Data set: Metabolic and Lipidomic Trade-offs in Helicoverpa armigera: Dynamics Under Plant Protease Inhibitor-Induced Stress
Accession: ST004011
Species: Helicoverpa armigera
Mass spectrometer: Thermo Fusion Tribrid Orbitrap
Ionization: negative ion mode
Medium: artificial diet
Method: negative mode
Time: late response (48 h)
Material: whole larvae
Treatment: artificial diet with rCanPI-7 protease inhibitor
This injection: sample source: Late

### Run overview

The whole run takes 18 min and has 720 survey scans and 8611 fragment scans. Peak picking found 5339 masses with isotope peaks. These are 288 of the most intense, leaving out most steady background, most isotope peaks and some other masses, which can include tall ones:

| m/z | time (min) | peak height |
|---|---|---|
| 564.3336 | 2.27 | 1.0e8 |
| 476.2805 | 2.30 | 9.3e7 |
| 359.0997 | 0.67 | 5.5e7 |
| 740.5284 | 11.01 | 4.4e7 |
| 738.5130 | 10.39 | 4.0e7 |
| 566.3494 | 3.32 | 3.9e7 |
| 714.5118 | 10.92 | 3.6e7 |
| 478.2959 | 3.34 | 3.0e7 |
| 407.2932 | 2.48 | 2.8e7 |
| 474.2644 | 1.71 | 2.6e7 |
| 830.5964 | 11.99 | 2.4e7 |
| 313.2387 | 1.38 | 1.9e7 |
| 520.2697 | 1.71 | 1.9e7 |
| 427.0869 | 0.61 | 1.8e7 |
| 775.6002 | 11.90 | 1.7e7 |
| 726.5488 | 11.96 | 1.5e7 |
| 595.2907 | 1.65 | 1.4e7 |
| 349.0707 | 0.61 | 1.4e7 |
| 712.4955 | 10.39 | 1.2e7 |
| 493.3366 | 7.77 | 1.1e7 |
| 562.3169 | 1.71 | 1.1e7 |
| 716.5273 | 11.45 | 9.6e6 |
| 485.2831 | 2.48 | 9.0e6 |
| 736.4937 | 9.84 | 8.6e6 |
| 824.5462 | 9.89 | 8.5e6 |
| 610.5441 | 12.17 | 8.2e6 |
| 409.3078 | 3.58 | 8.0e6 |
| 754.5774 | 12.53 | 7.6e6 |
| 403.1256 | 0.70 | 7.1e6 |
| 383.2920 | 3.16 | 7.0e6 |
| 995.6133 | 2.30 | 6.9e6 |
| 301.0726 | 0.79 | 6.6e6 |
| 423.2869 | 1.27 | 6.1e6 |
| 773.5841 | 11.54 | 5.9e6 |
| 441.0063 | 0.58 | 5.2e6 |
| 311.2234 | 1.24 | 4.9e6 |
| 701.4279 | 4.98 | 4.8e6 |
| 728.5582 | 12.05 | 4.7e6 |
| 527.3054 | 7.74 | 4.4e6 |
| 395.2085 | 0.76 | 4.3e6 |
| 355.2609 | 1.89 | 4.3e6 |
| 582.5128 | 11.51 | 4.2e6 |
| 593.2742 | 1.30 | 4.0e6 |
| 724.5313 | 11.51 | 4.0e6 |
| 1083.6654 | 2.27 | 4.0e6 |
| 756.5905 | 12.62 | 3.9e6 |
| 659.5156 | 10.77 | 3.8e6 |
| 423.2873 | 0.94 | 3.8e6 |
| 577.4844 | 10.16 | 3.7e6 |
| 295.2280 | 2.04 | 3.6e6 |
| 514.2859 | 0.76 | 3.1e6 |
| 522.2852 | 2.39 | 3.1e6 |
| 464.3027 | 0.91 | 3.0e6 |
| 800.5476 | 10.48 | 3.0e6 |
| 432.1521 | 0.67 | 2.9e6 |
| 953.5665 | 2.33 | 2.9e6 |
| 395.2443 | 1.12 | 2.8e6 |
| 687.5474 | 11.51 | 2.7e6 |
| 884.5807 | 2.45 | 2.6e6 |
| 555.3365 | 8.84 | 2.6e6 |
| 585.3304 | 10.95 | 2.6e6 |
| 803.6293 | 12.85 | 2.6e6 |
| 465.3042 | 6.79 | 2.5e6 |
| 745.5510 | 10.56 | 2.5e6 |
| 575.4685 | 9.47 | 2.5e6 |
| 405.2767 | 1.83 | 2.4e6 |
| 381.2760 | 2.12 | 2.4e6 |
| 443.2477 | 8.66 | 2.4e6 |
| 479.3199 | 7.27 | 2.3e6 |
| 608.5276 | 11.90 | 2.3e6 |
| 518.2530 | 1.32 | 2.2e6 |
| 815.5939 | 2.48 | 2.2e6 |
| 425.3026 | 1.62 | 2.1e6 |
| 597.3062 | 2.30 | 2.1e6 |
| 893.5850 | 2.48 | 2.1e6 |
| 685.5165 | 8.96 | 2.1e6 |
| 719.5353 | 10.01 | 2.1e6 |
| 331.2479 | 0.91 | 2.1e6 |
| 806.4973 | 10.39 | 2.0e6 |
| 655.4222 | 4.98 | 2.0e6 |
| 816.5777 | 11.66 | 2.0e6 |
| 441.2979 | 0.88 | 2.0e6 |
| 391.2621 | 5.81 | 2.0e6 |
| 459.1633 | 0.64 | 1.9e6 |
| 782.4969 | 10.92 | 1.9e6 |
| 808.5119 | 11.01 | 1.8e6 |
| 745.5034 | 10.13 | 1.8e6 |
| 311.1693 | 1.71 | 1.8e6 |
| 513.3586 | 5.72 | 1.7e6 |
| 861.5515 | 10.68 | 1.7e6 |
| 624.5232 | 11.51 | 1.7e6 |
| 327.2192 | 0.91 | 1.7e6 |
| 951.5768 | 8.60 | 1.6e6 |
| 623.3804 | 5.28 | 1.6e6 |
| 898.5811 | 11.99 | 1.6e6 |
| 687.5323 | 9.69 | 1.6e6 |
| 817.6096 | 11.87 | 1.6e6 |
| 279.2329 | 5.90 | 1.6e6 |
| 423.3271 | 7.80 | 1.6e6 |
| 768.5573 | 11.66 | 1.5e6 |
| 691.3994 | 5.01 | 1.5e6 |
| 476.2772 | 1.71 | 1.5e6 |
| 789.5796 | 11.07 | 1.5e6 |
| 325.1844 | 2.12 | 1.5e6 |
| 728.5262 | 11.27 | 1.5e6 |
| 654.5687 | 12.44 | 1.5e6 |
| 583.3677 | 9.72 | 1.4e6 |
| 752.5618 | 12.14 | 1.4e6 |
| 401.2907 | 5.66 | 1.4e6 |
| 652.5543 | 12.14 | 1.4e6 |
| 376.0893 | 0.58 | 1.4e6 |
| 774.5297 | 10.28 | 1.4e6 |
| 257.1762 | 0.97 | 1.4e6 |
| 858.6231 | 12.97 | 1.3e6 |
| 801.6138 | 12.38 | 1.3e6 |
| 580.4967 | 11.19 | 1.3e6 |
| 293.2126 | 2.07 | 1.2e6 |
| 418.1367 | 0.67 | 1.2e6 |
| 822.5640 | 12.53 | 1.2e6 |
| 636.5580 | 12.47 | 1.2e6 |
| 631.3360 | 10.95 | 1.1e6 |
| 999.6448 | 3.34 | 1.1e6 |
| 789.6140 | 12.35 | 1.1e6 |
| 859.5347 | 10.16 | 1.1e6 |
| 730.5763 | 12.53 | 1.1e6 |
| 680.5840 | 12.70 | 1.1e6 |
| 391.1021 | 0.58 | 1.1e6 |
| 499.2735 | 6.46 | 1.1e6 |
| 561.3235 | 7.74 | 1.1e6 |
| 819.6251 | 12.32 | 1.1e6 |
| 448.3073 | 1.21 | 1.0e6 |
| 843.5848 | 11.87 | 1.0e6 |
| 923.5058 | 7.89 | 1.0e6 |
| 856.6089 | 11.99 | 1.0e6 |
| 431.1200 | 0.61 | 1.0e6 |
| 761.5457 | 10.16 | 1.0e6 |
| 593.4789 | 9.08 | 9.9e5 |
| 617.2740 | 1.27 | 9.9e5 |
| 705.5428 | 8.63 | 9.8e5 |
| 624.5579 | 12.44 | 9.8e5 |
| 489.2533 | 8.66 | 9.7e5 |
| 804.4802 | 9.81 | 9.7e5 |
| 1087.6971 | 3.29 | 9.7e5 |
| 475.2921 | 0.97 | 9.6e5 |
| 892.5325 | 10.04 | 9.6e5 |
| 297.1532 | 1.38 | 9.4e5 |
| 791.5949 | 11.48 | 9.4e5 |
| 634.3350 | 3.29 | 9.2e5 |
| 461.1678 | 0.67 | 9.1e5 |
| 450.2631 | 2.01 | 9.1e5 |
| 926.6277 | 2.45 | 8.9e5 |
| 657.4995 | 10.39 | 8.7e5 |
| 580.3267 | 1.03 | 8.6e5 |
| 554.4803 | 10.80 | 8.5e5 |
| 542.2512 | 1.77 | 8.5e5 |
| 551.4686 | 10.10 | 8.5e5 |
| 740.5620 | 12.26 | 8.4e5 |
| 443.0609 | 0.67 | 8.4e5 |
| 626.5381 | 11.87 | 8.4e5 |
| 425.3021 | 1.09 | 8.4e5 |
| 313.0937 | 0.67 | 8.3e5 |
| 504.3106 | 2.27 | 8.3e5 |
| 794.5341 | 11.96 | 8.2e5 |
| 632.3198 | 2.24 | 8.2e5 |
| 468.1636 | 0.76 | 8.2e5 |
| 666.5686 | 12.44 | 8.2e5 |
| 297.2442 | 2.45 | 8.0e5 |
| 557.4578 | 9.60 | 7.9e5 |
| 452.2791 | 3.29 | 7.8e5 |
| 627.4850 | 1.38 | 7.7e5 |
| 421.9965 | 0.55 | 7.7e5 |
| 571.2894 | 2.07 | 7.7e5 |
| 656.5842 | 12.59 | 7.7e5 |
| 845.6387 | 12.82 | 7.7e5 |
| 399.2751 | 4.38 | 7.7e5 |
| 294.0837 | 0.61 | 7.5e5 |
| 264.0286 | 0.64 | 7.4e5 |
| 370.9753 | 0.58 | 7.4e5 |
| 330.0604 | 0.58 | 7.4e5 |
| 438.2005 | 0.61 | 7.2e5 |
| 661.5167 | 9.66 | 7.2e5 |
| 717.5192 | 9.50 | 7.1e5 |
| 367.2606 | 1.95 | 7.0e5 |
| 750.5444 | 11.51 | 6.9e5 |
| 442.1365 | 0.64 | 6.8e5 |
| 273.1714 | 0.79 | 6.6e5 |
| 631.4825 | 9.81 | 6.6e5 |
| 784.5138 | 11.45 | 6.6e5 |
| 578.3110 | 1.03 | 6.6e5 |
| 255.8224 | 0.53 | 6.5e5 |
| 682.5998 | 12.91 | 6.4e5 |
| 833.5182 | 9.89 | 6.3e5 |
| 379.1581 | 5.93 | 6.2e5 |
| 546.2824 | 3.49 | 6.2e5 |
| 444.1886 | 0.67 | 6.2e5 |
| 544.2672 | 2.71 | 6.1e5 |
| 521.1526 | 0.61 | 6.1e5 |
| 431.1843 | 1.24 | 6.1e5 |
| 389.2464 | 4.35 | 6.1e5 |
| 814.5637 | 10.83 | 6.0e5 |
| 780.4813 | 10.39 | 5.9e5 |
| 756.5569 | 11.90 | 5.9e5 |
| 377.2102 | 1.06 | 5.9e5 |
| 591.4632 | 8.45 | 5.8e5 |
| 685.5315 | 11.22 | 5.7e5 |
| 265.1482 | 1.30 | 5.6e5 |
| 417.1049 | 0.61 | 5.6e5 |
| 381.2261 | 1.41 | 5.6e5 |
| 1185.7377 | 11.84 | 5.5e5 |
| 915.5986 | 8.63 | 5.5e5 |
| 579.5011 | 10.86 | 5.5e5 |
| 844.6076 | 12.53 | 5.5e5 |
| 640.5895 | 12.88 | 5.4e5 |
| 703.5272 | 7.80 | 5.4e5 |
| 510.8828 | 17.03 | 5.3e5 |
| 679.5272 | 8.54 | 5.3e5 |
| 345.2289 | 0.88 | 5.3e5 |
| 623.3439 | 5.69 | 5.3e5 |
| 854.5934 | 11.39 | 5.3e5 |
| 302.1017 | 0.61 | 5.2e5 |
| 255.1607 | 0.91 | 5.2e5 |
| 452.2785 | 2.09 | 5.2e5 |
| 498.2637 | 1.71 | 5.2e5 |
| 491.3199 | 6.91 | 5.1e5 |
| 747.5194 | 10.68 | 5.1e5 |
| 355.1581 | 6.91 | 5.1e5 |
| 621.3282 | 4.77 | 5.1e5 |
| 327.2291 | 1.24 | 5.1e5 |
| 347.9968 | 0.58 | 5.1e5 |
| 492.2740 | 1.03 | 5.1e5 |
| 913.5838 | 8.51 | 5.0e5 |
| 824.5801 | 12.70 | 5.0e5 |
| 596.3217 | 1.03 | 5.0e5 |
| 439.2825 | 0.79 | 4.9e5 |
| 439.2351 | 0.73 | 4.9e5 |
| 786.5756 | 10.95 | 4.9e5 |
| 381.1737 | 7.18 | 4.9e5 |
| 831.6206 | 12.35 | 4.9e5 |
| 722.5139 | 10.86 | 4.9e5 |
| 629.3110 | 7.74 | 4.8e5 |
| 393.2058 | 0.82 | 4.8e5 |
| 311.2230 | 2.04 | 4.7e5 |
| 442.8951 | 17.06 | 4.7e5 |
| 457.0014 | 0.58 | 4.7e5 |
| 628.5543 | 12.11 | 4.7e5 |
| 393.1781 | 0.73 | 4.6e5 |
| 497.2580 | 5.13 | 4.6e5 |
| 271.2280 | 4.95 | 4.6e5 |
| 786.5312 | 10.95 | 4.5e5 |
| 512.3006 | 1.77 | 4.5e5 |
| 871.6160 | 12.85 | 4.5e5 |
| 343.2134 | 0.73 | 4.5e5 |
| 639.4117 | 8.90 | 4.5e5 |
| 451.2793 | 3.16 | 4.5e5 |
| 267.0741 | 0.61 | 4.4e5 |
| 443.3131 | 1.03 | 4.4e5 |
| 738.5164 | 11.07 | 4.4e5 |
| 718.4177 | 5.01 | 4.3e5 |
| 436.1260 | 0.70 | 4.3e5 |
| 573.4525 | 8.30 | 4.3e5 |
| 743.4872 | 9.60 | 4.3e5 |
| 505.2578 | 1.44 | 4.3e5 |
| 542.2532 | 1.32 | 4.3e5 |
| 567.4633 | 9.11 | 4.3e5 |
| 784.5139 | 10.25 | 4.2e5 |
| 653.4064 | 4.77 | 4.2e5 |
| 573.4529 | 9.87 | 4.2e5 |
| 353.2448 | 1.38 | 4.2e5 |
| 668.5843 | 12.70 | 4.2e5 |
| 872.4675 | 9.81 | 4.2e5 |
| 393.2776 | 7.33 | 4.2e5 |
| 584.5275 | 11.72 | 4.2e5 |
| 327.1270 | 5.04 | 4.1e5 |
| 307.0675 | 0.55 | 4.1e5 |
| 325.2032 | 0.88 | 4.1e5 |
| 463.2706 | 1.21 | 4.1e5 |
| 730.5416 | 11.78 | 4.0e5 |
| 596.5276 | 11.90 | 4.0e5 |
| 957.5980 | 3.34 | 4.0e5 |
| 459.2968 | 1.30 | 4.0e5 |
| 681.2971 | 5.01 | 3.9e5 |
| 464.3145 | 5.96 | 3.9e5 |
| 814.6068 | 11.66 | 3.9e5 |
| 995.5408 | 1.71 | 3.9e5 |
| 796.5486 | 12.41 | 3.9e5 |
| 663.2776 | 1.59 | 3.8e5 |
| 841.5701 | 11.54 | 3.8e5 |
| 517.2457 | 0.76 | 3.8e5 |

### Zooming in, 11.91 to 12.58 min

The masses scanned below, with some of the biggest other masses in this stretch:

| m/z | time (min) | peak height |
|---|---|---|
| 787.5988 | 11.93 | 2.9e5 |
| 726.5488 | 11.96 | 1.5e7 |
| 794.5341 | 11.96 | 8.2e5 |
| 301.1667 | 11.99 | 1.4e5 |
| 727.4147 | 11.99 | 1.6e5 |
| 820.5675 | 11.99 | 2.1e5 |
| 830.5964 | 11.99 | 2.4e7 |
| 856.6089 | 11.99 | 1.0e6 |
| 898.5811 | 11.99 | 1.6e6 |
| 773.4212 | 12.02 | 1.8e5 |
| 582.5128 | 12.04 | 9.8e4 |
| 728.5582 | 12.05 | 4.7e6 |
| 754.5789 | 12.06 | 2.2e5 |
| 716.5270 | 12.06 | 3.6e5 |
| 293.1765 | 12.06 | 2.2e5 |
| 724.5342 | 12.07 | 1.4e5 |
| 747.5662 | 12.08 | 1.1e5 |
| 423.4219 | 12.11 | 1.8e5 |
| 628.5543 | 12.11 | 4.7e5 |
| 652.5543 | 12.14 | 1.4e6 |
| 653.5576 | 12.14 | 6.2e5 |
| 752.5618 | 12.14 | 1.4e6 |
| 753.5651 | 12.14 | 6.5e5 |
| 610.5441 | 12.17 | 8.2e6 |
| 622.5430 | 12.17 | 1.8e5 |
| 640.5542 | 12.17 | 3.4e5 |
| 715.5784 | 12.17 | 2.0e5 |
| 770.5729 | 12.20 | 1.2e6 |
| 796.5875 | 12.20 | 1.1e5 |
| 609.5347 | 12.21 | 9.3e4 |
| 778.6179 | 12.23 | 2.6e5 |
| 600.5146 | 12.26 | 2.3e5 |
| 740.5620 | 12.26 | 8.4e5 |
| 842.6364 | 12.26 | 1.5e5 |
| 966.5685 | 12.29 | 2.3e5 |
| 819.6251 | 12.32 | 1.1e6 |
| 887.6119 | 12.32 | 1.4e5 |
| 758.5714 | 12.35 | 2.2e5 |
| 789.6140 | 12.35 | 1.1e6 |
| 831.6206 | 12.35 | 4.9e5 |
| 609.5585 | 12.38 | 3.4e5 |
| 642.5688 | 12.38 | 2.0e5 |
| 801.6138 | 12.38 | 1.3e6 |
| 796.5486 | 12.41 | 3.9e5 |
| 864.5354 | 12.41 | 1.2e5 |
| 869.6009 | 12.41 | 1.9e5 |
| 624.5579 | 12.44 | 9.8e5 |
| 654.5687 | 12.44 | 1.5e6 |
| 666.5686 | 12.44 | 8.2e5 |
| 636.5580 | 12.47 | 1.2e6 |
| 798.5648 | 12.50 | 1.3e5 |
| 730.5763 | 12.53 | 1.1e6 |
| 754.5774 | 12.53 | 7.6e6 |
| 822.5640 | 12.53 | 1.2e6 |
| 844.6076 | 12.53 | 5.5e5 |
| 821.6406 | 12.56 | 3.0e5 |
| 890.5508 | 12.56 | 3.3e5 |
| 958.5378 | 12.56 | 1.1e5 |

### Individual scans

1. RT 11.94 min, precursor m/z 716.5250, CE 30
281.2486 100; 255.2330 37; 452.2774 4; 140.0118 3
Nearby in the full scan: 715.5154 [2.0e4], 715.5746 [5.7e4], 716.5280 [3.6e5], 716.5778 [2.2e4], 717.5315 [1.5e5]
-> Lipid: PE 16:0_18:1 (C39H76NO8P, [M-H]-). Double-bond positions are not determined.
Peak formulas, by exact mass:
- 255.2330 C16H31O2-
- 281.2486 C18H33O2-

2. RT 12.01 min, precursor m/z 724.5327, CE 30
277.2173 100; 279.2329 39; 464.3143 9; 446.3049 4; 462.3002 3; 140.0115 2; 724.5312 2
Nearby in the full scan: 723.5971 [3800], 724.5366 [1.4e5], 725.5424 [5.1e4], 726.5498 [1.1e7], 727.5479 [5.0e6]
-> [M-H]- of PE O-36:4, C41H76NO7P. Confidence 0.93.
Peak formulas, by exact mass:
- 277.2173 C18H29O2-
- 279.2329 C18H31O2-
- 446.3049 C23H45NO5P-
- 464.3143 C23H47NO6P-
- 724.5312 precursor

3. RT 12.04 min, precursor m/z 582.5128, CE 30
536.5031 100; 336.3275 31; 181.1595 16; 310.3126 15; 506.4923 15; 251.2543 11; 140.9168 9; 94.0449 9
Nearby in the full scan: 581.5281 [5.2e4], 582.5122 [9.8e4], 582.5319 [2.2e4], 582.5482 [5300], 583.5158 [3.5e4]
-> The ion is C35H68NO5-. Confidence 0.99. Likely class: Sphingolipids.
Peak formulas, by exact mass:
- 181.1595 C12H21O-
- 310.3126 C20H40NO-
- 336.3275 C22H42NO-
- 506.4923 C33H64NO2-
- 536.5031 C34H66NO3-

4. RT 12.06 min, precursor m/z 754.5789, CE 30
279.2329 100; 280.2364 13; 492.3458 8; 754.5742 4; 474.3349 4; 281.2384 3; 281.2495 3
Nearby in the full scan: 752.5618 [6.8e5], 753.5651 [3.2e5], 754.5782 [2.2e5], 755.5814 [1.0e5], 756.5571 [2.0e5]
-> [M-H]- of PE O-38:3, C43H82NO7P. Confidence 0.91.
Peak formulas, by exact mass:
- 279.2329 C18H31O2-
- 492.3458 C25H51NO6P-
- 754.5742 precursor

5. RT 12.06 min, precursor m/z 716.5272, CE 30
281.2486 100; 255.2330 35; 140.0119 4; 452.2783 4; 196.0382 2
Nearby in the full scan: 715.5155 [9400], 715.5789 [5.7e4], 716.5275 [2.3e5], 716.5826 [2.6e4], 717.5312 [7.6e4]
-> The fragments point to phosphatidylethanolamine: PE 16:0_18:1, C39H76NO8P, [M-H]-. Chain lengths come from the fragments; sn-positions and double-bond positions are open.
Peak formulas, by exact mass:
- 140.0119 C2H7NO4P-
- 255.2330 C16H31O2-
- 281.2486 C18H33O2-

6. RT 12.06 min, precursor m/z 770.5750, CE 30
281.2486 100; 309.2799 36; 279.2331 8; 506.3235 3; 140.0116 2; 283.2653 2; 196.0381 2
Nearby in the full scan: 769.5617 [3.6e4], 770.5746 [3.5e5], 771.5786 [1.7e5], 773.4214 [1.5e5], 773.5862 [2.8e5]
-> Lipid: PE 18:1_20:1 (C43H82NO8P, [M-H]-).
Peak formulas, by exact mass:
- 279.2331 C18H31O2-
- 281.2486 C18H33O2-
- 309.2799 C20H37O2-

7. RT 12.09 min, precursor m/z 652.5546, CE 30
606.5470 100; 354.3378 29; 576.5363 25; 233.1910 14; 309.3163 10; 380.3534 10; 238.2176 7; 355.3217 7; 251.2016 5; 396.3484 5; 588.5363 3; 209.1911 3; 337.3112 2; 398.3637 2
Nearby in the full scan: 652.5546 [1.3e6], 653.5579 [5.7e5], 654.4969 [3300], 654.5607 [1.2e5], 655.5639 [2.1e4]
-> The ion is C39H74NO6-. Confidence 1.00.
Peak formulas, by exact mass:
- 233.1910 C16H25O-
- 238.2176 C15H28NO-
- 251.2016 C16H27O2-
- 309.3163 C21H41O-
- 354.3378 C22H44NO2-
- 355.3217 C22H43O3-
- 380.3534 C24H46NO2-
- 396.3484 C24H46NO3-
- 576.5363 C37H70NO3-
- 606.5470 C38H72NO4-

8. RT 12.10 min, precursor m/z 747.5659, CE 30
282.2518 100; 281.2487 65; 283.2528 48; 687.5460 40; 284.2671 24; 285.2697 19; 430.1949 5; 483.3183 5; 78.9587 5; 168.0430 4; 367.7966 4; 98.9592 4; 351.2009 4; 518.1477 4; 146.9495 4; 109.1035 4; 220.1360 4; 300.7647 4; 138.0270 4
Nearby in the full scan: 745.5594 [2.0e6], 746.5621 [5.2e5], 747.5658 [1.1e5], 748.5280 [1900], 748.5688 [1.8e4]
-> Level 3: SM 34:1;O2 | C39H79N2O6P | [M+HCOO]-.
Peak formulas, by exact mass:
- 78.9587 O3P-
- 168.0430 C4H11NO4P-
- 281.2487 C18H33O2-
- 483.3183 C22H48N2O7P-
- 687.5460 C38H76N2O6P-

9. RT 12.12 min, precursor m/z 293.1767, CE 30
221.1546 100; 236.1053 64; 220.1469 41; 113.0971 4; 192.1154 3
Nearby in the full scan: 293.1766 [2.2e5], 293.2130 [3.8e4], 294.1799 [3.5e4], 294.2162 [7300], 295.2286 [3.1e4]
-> Likely formula C17H26O4 ([M-H]-, ion C17H25O4-). Confidence 0.97.
Candidates for C17H26O4 [M-H]-, with the chance of each:
- CC(C)(C)C1=CC(O)(CCC(=O)O)C=C(C(C)(C)C)C1=O (0.36)
- CCOC(=O)C1=CC(O)(C(C)(C)C)C(=O)C(C(C)(C)C)=C1 (0.04)
- (3,5-ditert-butyl-4-hydroxyphenyl) 3-hydroxypropanoate, CC(C)(C)c1cc(OC(=O)CCO)cc(C(C)(C)C)c1O (0.04)
- other (0.56)
Peak formulas, by exact mass:
- 220.1469 C14H20O2-•
- 221.1546 C14H21O2-
- 236.1053 C13H16O4-•

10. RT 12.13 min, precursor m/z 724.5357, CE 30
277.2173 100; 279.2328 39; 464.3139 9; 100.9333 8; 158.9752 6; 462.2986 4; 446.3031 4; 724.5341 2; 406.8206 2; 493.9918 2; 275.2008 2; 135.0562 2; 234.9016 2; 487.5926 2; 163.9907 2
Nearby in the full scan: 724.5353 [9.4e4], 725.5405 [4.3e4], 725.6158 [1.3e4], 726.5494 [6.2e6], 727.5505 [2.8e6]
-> The ion is C41H75NO7P-. Confidence 0.99. Likely class: Glycerophospholipids.
Peak formulas, by exact mass:
- 277.2173 C18H29O2-
- 279.2328 C18H31O2-
- 446.3031 C23H45NO5P-
- 462.2986 C23H45NO6P-
- 464.3139 C23H47NO6P-
- 724.5341 precursor

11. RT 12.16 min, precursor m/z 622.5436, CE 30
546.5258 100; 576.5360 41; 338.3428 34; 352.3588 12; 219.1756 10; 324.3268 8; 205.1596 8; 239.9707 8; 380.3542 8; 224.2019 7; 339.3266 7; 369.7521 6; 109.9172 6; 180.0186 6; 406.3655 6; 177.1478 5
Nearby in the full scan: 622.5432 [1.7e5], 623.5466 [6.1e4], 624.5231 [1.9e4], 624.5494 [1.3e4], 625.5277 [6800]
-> The ion is C38H72NO5-. Confidence 0.99. Likely class: Fatty Acyls.
Peak formulas, by exact mass:
- 205.1596 C14H21O-
- 219.1756 C15H23O-
- 224.2019 C14H26NO-
- 324.3268 C21H42NO-
- 338.3428 C22H44NO-
- 339.3266 C22H43O2-
- 352.3588 C23H46NO-
- 380.3542 C24H46NO2-
- 546.5258 C36H68NO2-
- 576.5360 C37H70NO3-

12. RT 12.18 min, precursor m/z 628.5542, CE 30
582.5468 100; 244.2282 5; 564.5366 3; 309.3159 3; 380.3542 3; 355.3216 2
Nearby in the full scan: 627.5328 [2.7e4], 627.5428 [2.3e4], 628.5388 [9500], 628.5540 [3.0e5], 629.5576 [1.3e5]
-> The ion is C37H74NO6-. Confidence 1.00. Likely class: Sphingolipids.
Peak formulas, by exact mass:
- 244.2282 C14H30NO2-
- 582.5468 C36H72NO4-

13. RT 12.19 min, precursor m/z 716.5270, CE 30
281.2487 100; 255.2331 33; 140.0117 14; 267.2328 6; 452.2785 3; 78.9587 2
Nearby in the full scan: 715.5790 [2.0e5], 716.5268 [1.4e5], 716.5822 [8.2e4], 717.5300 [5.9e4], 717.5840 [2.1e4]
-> Lipid: PE 16:0_18:1 (C39H76NO8P, [M-H]-).
Peak formulas, by exact mass:
- 140.0117 C2H7NO4P-
- 255.2331 C16H31O2-
- 267.2328 C17H31O2-
- 281.2487 C18H33O2-

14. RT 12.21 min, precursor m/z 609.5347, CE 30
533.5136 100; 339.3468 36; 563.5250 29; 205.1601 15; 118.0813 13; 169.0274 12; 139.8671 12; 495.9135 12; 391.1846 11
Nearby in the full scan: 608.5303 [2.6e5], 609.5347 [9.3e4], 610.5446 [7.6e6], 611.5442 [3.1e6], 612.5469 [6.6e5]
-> Tentative composition C37H70NO5-. What was isolated is the M+1 isotope of that ion.

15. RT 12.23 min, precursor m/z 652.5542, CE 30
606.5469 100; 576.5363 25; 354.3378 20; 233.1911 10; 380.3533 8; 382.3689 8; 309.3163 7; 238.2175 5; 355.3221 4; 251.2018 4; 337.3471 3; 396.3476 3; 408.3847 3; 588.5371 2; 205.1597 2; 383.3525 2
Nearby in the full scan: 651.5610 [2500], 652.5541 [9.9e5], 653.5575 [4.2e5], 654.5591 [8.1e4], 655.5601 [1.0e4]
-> The ion is C39H74NO6-. Confidence 1.00.
Peak formulas, by exact mass:
- 233.1911 C16H25O-
- 238.2175 C15H28NO-
- 309.3163 C21H41O-
- 354.3378 C22H44NO2-
- 355.3221 C22H43O3-
- 380.3533 C24H46NO2-
- 382.3689 C24H48NO2-
- 576.5363 C37H70NO3-
- 606.5469 C38H72NO4-

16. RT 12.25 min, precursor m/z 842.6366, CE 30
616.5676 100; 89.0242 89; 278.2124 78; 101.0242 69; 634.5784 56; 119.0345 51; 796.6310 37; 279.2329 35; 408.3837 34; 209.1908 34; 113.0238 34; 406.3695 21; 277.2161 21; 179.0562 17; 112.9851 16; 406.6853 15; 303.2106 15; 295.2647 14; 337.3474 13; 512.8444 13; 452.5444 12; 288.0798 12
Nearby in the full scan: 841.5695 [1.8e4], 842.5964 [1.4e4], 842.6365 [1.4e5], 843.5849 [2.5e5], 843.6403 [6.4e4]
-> The ion is C47H88NO11-. Confidence 0.98.
Peak formulas, by exact mass:
- 89.0242 C3H5O3-
- 101.0242 C4H5O3-
- 113.0238 C5H5O3-
- 119.0345 C4H7O4-
- 179.0562 C6H11O6-
- 209.1908 C14H25O-
- 277.2161 C18H29O2-
- 278.2124 C17H28NO2-
- 279.2329 C18H31O2-
- 295.2647 C19H35O2-
- 303.2106 C23H27-
- 337.3474 C23H45O-
- 406.3695 C26H48NO2-
- 408.3837 C26H50NO2-
- 616.5676 C40H74NO3-
- 634.5784 C40H76NO4-
- 796.6310 C46H86NO9-

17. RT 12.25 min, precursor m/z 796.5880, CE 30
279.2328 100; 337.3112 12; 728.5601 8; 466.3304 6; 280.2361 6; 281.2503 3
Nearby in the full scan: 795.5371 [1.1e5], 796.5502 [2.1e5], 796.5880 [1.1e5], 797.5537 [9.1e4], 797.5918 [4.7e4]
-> Likely formula C45H84NO8P ([M-H]-, ion C45H83NO8P-). Confidence 0.99. Likely class: Glycerophospholipids.
Peak formulas, by exact mass:
- 279.2328 C18H31O2-
- 337.3112 C22H41O2-
- 466.3304 C23H49NO6P-
- 728.5601 C41H79NO7P-

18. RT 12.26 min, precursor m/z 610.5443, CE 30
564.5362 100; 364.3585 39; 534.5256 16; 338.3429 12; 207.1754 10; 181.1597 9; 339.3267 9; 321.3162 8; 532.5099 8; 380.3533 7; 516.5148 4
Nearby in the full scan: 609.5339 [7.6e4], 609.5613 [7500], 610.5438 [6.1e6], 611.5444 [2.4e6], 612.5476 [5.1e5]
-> The ion is C37H72NO5-. Confidence 1.00. Likely class: Sphingolipids.
Peak formulas, by exact mass:
- 181.1597 C12H21O-
- 207.1754 C14H23O-
- 321.3162 C22H41O-
- 338.3429 C22H44NO-
- 339.3267 C22H43O2-
- 364.3585 C24H46NO-
- 380.3533 C24H46NO2-
- 516.5148 C35H66NO-
- 532.5099 C35H66NO2-
- 534.5256 C35H68NO2-
- 564.5362 C36H70NO3-

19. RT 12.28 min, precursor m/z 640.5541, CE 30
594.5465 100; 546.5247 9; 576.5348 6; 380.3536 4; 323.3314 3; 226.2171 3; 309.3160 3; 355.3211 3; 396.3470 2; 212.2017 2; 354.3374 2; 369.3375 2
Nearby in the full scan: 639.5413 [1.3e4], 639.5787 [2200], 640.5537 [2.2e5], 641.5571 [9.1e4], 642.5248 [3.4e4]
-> The ion is C38H74NO6-. Confidence 0.98.
Peak formulas, by exact mass:
- 546.5247 C36H68NO2-
- 576.5348 C37H70NO3-
- 594.5465 C37H72NO4-

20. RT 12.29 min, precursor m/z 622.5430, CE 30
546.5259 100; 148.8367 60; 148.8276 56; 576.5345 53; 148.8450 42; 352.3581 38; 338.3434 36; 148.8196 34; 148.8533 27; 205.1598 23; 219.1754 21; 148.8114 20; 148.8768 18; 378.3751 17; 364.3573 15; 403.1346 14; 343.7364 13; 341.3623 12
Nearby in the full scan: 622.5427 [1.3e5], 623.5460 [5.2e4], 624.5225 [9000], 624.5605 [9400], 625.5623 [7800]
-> The ion is C38H72NO5-. Confidence 0.99.
Peak formulas, by exact mass:
- 205.1598 C14H21O-
- 219.1754 C15H23O-
- 338.3434 C22H44NO-
- 352.3581 C23H46NO-
- 364.3573 C24H46NO-
- 378.3751 C25H48NO-
- 546.5259 C36H68NO2-
- 576.5345 C37H70NO3-

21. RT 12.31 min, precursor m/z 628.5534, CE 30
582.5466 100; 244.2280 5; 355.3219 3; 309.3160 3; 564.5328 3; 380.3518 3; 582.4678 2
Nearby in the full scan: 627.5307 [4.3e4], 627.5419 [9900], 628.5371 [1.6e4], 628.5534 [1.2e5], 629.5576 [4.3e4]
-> The ion is C37H74NO6-. Confidence 1.00. Likely class: Sphingolipids.
Peak formulas, by exact mass:
- 244.2280 C14H30NO2-
- 582.5466 C36H72NO4-

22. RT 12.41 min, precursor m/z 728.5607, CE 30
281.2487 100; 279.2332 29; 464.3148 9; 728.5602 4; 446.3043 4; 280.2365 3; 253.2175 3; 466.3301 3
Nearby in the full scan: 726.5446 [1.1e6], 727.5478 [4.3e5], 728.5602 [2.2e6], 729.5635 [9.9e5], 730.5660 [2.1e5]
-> The ion is C41H79NO7P-. Confidence 1.00. Likely class: Glycerophospholipids.
Peak formulas, by exact mass:
- 279.2332 C18H31O2-
- 281.2487 C18H33O2-
- 464.3148 C23H47NO6P-
- 728.5602 precursor

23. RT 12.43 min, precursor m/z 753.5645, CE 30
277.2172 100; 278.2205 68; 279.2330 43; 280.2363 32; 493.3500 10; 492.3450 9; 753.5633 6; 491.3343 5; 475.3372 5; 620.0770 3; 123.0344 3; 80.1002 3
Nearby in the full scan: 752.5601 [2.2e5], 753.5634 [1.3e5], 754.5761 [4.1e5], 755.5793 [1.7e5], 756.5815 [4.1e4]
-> Probably PE O-38:4, C43H80NO7P, as [M-H]-. What was isolated is the M+1 isotope of that ion. Confidence 0.72.

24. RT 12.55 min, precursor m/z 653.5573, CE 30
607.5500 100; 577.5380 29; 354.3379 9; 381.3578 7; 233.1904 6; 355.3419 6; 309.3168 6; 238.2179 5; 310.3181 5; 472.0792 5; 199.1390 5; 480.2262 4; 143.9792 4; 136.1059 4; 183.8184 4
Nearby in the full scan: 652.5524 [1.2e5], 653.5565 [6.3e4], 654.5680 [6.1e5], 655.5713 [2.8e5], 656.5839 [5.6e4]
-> The ion is C39H74NO6-. What was isolated is the M+1 isotope of that ion.

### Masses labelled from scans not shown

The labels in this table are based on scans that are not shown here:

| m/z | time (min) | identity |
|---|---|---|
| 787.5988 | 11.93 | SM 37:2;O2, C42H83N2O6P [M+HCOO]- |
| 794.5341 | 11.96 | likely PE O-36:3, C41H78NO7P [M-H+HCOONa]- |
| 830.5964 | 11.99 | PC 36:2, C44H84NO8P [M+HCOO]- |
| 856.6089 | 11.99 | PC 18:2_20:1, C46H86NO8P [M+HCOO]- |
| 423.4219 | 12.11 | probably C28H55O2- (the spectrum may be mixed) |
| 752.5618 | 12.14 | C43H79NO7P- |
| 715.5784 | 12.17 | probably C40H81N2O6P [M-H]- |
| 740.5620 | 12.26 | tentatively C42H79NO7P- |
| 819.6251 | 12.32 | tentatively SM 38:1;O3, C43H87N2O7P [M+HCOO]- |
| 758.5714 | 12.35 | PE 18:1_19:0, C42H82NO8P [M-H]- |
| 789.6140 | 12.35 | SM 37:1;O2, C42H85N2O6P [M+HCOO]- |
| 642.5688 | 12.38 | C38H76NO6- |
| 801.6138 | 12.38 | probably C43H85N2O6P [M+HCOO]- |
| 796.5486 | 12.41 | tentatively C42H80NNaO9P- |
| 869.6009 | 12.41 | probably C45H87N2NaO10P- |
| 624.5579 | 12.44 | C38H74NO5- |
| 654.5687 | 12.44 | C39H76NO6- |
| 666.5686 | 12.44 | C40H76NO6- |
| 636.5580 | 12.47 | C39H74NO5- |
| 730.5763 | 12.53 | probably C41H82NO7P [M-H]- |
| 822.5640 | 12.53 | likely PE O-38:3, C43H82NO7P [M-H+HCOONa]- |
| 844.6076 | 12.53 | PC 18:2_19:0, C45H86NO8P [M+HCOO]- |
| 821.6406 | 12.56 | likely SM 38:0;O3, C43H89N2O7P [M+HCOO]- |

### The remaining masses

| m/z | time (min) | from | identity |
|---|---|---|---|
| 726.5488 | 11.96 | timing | probably [M-H]- of the molecule that gives 794.5341 (likely PE O-36:3) |
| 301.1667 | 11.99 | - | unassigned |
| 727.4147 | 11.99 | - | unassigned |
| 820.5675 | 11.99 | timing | probably [M+Cl]- of the molecule that gives 830.5964 (PC 36:2) |
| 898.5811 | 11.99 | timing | probably [M+HCOO+HCOONa]- of the molecule that gives 830.5964 (PC 36:2) |
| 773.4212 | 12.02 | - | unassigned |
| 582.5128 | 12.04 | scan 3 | C35H68NO5- |
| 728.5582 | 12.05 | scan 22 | C41H79NO7P- |
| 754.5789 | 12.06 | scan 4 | PE O-38:3, C43H82NO7P [M-H]- |
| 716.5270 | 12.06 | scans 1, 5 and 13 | PE 16:0_18:1, C39H76NO8P [M-H]- |
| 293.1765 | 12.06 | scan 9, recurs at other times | probably C17H26O4 [M-H]- (perhaps background, or a peak's tail) |
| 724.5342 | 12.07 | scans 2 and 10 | PE O-36:4, C41H76NO7P [M-H]- |
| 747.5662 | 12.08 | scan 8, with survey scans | probably an isotope peak of 744.5569, and not the ion that its scan alone suggests |
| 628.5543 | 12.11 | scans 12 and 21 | C37H74NO6- |
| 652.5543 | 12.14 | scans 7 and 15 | C39H74NO6- |
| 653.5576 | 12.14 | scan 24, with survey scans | probably an isotope peak of 652.5543 |
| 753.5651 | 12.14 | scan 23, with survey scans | probably an isotope peak of 752.5618 |
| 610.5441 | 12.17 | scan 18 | C37H72NO5- |
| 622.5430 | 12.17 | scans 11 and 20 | C38H72NO5- |
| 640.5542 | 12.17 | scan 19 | C38H74NO6- |
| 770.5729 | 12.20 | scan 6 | PE 18:1_20:1, C43H82NO8P [M-H]- |
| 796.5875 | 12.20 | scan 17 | probably C45H84NO8P [M-H]- |
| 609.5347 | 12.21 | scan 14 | perhaps an isotope peak of C37H70NO5- |
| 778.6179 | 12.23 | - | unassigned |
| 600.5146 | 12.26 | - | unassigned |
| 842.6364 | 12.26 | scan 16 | C47H88NO11- |
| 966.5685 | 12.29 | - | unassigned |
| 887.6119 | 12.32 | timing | probably [M+HCOO+HCOONa]- of the molecule that gives 819.6251 (tentatively SM 38:1;O3) |
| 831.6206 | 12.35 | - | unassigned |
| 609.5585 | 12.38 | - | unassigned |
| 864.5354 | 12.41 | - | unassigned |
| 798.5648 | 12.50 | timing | probably [M-H+HCOONa]- of the molecule that gives 730.5763 (C41H82NO7P) |
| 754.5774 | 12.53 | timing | probably [M-H]- of the molecule that gives 822.5640 (likely PE O-38:3) |
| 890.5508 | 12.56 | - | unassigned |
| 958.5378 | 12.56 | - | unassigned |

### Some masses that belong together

- At 11.96 min, 2 masses probably come from one molecule, likely PE O-36:3 (C41H78NO7P): 794.5341 [M-H+HCOONa]- and 726.5488 [M-H]-.
- At 11.99 min, 3 masses probably come from one molecule, PC 36:2 (C44H84NO8P): 830.5964 [M+HCOO]-, 820.5675 [M+Cl]- and 898.5811 [M+HCOO+HCOONa]-.
- At 12.32 min, 2 masses probably come from one molecule, tentatively SM 38:1;O3 (C43H87N2O7P): 819.6251 [M+HCOO]- and 887.6119 [M+HCOO+HCOONa]-.
- At 12.53 min, 2 masses probably come from one molecule, likely PE O-38:3 (C43H82NO7P): 822.5640 [M-H+HCOONa]- and 754.5774 [M-H]-.
- At 12.53 min, 2 masses probably come from one molecule, C41H82NO7P: 730.5763 [M-H]- and 798.5648 [M-H+HCOONa]-.